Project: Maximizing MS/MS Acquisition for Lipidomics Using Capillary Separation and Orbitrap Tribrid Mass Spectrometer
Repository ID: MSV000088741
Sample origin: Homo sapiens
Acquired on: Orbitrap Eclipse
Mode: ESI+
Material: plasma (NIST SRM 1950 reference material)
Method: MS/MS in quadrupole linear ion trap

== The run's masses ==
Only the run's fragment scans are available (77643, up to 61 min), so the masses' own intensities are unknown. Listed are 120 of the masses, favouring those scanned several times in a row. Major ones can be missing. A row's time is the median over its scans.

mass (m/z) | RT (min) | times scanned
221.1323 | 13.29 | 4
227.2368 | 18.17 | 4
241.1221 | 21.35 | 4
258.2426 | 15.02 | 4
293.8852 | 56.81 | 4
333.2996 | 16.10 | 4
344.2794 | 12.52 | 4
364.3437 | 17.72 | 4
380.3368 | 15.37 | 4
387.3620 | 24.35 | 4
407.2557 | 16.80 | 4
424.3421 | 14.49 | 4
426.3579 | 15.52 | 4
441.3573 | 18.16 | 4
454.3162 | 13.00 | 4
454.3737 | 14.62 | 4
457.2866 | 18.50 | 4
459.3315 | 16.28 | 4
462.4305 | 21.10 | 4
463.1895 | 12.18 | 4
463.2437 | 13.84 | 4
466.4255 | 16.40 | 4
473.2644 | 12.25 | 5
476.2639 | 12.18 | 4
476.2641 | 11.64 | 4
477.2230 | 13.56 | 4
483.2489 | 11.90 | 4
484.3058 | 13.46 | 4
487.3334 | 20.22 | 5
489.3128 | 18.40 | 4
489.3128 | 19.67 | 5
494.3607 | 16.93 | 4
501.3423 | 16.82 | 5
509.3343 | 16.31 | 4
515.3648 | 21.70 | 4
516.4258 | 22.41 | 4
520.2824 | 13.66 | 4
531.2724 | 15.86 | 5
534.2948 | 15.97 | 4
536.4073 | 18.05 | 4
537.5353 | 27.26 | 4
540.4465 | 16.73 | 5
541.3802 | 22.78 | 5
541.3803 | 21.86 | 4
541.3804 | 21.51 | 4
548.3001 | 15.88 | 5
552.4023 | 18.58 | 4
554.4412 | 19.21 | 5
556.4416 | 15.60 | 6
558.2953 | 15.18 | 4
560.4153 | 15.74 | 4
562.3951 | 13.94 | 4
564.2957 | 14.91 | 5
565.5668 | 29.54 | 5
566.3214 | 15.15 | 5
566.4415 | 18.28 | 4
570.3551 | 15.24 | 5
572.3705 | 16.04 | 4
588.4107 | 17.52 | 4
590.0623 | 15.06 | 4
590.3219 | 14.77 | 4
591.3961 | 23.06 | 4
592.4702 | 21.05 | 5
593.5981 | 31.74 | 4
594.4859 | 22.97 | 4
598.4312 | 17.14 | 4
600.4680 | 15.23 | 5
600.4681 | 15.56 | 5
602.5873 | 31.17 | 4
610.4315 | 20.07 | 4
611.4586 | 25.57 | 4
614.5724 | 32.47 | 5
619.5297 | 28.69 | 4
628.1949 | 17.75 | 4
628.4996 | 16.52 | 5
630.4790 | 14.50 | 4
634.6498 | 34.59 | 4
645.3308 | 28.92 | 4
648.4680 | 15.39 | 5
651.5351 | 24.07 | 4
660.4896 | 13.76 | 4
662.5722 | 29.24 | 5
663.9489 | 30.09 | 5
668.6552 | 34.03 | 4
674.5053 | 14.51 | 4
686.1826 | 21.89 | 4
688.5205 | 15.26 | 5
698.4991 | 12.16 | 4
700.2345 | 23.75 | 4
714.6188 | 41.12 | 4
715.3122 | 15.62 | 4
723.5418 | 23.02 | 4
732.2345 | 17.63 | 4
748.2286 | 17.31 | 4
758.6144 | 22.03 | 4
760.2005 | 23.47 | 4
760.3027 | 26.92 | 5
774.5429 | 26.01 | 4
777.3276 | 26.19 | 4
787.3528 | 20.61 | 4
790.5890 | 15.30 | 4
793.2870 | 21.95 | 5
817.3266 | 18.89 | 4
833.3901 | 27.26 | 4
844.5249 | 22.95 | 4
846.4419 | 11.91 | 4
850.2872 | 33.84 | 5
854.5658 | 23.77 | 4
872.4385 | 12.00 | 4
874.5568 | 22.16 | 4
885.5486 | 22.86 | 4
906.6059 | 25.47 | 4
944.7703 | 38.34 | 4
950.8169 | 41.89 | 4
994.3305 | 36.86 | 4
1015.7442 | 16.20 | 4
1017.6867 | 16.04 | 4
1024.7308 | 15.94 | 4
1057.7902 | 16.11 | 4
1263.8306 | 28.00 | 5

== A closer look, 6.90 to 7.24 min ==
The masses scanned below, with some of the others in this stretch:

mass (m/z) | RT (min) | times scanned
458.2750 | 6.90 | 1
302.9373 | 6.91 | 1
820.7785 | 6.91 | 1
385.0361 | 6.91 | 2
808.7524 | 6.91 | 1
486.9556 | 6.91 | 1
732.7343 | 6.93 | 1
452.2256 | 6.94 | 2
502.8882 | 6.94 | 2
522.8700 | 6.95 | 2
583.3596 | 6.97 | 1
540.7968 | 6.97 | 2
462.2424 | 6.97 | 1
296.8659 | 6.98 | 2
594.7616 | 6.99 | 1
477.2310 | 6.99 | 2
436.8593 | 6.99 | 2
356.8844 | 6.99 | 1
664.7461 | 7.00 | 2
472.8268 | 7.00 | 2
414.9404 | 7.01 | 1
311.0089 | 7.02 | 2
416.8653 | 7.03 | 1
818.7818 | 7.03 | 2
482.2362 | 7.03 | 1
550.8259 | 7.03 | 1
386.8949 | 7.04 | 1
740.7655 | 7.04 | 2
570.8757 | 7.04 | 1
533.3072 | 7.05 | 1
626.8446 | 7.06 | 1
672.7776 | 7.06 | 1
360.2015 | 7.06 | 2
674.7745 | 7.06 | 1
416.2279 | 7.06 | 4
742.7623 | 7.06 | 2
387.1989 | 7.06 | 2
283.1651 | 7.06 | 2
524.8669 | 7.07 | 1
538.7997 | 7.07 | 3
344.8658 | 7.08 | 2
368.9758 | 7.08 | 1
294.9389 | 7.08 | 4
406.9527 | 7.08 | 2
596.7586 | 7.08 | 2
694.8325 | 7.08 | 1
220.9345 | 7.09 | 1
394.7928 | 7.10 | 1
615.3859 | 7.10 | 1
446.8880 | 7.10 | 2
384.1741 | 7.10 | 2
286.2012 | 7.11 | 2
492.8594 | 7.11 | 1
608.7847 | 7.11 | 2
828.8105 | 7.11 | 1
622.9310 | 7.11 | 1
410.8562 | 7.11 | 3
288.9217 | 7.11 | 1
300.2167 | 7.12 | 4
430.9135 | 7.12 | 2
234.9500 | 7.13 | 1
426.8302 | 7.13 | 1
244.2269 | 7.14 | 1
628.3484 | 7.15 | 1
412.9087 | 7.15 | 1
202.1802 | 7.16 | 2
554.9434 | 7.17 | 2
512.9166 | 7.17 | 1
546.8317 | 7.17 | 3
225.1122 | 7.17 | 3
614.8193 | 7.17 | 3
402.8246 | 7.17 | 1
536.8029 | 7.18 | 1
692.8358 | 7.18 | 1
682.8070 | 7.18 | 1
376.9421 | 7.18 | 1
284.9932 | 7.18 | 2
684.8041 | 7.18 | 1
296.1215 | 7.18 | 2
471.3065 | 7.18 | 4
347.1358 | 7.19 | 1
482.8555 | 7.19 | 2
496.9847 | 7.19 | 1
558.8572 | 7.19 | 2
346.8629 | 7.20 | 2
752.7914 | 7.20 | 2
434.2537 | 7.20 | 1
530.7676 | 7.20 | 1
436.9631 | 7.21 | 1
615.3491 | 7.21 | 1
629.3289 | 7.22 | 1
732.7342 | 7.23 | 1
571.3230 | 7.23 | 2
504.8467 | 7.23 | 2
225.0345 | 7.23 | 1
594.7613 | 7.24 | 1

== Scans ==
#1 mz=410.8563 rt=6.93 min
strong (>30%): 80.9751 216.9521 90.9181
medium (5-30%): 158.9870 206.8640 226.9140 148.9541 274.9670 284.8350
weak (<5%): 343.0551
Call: Reads as inorganic or metal-containing ion.

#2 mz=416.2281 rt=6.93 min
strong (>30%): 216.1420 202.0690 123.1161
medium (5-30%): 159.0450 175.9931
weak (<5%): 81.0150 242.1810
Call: Composition C20H34NO8+; not identified further. This scan alone may not settle the call.

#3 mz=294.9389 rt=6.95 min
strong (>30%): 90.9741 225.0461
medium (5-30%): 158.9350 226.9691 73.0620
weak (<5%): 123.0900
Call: Reads as salt cluster ion. This scan alone may not settle the call.

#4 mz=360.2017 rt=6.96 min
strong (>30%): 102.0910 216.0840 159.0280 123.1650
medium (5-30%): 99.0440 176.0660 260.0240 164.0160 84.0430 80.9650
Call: Ion formula probably C17H30NO7+.
Fragment ions:
  159.0280 C6H7O5+
  102.0910 C5H12NO+
  99.0440 C5H7O2+

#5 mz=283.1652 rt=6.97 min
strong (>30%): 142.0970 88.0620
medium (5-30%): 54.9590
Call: Ion formula probably C14H23N2O4+. This scan alone may not settle the call. Some main peaks are unassigned, so the spectrum may be mixed.

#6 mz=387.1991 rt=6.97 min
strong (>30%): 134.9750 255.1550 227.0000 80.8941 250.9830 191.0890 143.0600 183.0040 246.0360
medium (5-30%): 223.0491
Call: Neutral losses: C5H8O4 to 255.1550.

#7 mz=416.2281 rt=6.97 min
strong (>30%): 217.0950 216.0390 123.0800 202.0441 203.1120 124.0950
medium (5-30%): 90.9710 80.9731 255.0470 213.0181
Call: Composition C20H34NO8+; not identified further. This scan alone may not settle the call. Some main peaks are unassigned, so the spectrum may be mixed.

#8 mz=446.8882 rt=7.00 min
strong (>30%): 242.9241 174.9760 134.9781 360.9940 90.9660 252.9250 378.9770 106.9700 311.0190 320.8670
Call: Reads as inorganic or metal-containing ion.

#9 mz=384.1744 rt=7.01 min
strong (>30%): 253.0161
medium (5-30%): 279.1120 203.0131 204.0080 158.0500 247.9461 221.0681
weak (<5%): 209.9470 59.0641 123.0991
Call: Ion formula probably C21H26N3O2S+. This scan alone may not settle the call.

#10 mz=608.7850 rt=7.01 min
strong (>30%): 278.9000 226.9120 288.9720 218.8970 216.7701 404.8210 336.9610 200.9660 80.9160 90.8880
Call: Reads as inorganic or metal-containing ion.

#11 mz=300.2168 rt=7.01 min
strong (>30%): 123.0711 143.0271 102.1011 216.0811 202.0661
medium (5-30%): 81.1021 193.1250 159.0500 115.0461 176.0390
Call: Composition C16H30NO4+; not identified further. This scan alone may not settle the call. Some main peaks are unassigned, so the spectrum may be mixed.

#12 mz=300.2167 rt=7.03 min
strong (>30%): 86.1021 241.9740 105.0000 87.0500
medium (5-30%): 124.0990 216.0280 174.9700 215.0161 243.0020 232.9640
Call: Composition C16H30NO4+; not identified further. This scan alone may not settle the call. Some main peaks are unassigned, so the spectrum may be mixed.

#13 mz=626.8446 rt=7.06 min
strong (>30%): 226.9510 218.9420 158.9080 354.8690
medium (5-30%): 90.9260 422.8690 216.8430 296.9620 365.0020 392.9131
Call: Reads as inorganic or metal-containing ion.

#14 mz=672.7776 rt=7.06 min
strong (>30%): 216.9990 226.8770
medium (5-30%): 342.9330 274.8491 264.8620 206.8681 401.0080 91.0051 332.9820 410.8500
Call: Reads as inorganic or metal-containing ion.

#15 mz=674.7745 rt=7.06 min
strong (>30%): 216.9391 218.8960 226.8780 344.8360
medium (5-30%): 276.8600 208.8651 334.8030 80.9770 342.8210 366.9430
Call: Reads as inorganic or metal-containing ion.

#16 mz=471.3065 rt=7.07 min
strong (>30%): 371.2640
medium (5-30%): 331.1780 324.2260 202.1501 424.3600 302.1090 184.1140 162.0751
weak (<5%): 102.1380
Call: Ion formula probably C24H43N2O7+. This scan alone may not settle the call.

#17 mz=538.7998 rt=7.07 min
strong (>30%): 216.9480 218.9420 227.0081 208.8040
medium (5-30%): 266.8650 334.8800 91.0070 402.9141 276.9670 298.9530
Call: Reads as inorganic or metal-containing ion.

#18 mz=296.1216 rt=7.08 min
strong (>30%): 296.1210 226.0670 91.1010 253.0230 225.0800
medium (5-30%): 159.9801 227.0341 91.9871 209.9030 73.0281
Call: Ion formula probably C17H18N3S+. This scan alone may not settle the call. Some main peaks are unassigned, so the spectrum may be mixed.

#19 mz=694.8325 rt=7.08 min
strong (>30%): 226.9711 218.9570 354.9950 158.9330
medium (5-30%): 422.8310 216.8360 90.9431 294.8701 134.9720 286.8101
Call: Reads as inorganic or metal-containing ion.

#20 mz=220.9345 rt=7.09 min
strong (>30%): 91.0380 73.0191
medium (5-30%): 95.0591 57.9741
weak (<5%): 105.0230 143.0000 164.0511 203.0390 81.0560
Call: Reads as siloxane background ion. This scan alone may not settle the call.

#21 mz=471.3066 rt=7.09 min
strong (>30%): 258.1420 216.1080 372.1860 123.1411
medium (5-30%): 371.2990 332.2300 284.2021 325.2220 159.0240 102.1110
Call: Ion formula probably C24H43N2O7+. This scan alone may not settle the call.

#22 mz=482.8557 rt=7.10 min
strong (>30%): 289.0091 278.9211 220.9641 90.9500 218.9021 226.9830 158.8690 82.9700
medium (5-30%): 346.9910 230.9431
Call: Reads as inorganic or metal-containing ion.

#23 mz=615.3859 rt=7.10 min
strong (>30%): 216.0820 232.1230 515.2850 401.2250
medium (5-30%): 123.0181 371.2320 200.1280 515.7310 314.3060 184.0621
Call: Not annotated.

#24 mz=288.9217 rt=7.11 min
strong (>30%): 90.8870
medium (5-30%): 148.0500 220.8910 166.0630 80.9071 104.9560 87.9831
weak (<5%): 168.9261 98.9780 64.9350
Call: Reads as inorganic or metal-containing ion.

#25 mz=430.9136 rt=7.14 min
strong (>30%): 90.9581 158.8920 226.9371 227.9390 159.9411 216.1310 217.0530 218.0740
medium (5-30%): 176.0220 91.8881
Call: Reads as salt cluster ion. This scan alone may not settle the call.

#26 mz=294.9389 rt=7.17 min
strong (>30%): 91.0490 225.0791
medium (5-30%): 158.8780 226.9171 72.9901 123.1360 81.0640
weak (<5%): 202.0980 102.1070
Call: Reads as salt cluster ion. This scan alone may not settle the call.

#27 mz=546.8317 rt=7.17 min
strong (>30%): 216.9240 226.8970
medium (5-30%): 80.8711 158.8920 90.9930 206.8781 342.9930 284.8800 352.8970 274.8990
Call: Reads as inorganic or metal-containing ion.

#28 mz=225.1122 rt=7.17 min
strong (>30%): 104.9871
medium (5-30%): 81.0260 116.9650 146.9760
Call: Composition C12H17O4+; not identified further. This scan alone may not settle the call. Some main peaks are unassigned, so the spectrum may be mixed.

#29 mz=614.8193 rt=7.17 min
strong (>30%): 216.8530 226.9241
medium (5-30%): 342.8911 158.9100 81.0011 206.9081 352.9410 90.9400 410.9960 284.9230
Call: Reads as inorganic or metal-containing ion.

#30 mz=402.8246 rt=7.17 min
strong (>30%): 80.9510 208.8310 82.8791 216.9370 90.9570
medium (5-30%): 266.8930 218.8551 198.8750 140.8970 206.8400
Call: Reads as inorganic or metal-containing ion.

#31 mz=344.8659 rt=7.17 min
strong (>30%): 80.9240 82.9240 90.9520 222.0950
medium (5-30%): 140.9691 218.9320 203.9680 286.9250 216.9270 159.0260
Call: Reads as inorganic or metal-containing ion. This scan alone may not settle the call.

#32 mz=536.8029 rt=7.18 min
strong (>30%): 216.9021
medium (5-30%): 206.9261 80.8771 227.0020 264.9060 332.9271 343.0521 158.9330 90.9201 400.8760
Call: Reads as inorganic or metal-containing ion.

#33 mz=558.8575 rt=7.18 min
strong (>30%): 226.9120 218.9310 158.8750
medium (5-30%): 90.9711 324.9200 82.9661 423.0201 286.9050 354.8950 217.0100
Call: Reads as inorganic or metal-containing ion.

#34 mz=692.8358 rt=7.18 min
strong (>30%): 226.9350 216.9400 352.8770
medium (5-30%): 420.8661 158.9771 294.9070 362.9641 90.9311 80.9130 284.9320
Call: Reads as inorganic or metal-containing ion.

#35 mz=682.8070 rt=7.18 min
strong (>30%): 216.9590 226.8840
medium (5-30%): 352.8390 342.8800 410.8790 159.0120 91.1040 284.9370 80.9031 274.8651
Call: Reads as inorganic or metal-containing ion.

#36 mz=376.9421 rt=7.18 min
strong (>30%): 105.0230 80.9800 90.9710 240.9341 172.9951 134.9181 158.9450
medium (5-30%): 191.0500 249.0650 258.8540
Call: Reads as inorganic or metal-containing ion. This scan alone may not settle the call.

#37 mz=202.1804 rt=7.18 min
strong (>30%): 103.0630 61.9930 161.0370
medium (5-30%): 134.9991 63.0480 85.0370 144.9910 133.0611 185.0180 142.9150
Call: Composition C11H24NO2+; not identified further. Some main peaks are unassigned, so the spectrum may be mixed.

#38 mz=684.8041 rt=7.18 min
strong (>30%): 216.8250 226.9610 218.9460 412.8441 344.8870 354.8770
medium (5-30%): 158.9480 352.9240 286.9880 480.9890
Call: Reads as inorganic or metal-containing ion.

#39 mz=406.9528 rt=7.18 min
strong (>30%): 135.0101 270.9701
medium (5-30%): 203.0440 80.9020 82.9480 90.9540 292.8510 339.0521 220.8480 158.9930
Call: Reads as inorganic or metal-containing ion.

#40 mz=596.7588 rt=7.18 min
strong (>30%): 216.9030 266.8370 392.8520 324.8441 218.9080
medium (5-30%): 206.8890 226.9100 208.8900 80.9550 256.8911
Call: Reads as inorganic or metal-containing ion.

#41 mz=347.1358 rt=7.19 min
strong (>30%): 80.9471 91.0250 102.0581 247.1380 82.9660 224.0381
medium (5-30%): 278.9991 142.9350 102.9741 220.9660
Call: No annotation.

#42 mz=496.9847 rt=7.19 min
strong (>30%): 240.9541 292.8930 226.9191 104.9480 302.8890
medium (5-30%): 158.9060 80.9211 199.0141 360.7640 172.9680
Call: Reads as inorganic or metal-containing ion.

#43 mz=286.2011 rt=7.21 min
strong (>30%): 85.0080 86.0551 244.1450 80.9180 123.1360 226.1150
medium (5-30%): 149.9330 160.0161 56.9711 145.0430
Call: Ion formula probably C15H28NO4+. Some main peaks are unassigned, so the spectrum may be mixed.

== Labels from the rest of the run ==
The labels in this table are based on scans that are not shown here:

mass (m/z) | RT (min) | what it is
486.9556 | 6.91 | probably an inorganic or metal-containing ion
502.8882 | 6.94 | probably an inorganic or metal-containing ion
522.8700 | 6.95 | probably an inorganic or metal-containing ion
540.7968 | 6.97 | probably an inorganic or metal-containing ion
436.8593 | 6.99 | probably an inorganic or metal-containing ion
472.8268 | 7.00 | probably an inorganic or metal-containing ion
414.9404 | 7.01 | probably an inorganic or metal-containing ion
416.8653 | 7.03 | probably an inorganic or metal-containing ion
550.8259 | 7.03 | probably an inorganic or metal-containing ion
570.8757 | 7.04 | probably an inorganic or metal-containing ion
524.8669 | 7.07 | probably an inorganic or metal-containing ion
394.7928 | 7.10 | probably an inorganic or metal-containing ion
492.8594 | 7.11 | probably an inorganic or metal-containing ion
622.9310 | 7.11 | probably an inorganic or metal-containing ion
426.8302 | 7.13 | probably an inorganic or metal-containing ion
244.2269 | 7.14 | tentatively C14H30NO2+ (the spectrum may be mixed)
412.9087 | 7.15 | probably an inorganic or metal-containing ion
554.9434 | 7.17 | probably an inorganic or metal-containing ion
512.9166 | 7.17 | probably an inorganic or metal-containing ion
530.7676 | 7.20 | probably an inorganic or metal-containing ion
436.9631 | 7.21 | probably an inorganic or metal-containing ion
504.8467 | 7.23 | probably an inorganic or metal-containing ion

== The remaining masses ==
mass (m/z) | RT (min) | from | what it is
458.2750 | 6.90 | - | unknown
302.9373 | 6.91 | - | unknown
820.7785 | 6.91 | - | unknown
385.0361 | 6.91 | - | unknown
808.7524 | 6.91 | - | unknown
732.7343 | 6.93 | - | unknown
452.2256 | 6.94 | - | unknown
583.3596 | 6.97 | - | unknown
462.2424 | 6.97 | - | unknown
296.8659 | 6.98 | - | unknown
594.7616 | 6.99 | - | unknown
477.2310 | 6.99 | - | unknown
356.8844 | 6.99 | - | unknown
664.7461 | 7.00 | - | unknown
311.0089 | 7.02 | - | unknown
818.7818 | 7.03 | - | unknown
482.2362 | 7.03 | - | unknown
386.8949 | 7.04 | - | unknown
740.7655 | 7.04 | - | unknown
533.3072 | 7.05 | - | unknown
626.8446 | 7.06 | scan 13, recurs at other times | probably an inorganic or metal-containing ion (perhaps background, or a peak's tail)
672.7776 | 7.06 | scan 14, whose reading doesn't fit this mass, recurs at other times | unknown (perhaps background, or a peak's tail)
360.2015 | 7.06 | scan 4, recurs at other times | tentatively C17H30NO7+ (perhaps background, or a peak's tail)
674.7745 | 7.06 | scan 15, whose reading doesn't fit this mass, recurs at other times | unknown (perhaps background, or a peak's tail)
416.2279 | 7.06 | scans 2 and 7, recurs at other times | probably C20H34NO8+ (perhaps background, or a peak's tail)
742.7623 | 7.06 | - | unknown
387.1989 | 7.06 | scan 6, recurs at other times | unknown (perhaps background, or a peak's tail)
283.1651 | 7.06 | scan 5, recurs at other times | tentatively C14H23N2O4+ (the spectrum may be mixed) (perhaps background, or a peak's tail)
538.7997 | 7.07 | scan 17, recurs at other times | probably an inorganic or metal-containing ion (perhaps background, or a peak's tail)
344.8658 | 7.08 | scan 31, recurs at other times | probably an inorganic or metal-containing ion (perhaps background, or a peak's tail)
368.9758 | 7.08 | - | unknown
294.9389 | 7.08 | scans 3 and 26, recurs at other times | probably a salt cluster ion (perhaps background, or a peak's tail)
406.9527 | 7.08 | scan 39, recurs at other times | probably an inorganic or metal-containing ion (perhaps background, or a peak's tail)
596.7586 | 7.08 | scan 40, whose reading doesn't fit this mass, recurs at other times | unknown (perhaps background, or a peak's tail)
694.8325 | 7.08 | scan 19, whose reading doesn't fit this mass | unknown
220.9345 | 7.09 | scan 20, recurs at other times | probably a siloxane background ion (perhaps background, or a peak's tail)
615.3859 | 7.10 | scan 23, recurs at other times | unknown (perhaps background, or a peak's tail)
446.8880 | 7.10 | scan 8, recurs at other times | probably an inorganic or metal-containing ion (perhaps background, or a peak's tail)
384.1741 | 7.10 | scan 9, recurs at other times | tentatively C21H26N3O2S+ (perhaps background, or a peak's tail)
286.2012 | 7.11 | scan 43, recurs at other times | tentatively C15H28NO4+ (the spectrum may be mixed) (perhaps background, or a peak's tail)
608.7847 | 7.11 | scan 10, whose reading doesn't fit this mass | unknown
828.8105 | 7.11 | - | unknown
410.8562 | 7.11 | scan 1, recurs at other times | probably an inorganic or metal-containing ion (perhaps background, or a peak's tail)
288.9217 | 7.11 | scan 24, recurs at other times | probably an inorganic or metal-containing ion (perhaps background, or a peak's tail)
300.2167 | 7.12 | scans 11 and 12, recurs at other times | probably C16H30NO4+ (the spectrum may be mixed) (perhaps background, or a peak's tail)
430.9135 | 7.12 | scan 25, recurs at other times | probably a salt cluster ion (perhaps background, or a peak's tail)
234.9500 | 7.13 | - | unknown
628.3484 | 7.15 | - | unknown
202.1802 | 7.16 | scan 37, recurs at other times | probably C11H24NO2+ (the spectrum may be mixed) (perhaps background, or a peak's tail)
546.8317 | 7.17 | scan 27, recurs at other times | probably an inorganic or metal-containing ion (perhaps background, or a peak's tail)
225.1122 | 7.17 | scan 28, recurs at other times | probably C12H17O4+ (the spectrum may be mixed) (perhaps background, or a peak's tail)
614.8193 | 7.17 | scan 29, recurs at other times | probably an inorganic or metal-containing ion (perhaps background, or a peak's tail)
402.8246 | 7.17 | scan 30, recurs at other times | probably an inorganic or metal-containing ion (perhaps background, or a peak's tail)
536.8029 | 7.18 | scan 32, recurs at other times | probably an inorganic or metal-containing ion (perhaps background, or a peak's tail)
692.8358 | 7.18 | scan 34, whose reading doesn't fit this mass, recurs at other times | unknown (perhaps background, or a peak's tail)
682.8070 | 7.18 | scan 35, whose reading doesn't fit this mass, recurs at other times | unknown (perhaps background, or a peak's tail)
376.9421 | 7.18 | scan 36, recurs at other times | probably an inorganic or metal-containing ion (perhaps background, or a peak's tail)
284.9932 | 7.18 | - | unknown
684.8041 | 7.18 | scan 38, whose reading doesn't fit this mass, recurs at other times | unknown (perhaps background, or a peak's tail)
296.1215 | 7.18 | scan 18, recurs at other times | tentatively C17H18N3S+ (the spectrum may be mixed) (perhaps background, or a peak's tail)
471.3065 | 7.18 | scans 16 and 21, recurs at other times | tentatively C24H43N2O7+ (perhaps background, or a peak's tail)
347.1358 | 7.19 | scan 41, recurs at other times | unknown (perhaps background, or a peak's tail)
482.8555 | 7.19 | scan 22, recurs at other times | probably an inorganic or metal-containing ion (perhaps background, or a peak's tail)
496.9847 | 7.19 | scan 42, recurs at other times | probably an inorganic or metal-containing ion (perhaps background, or a peak's tail)
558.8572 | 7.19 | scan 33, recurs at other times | probably an inorganic or metal-containing ion (perhaps background, or a peak's tail)
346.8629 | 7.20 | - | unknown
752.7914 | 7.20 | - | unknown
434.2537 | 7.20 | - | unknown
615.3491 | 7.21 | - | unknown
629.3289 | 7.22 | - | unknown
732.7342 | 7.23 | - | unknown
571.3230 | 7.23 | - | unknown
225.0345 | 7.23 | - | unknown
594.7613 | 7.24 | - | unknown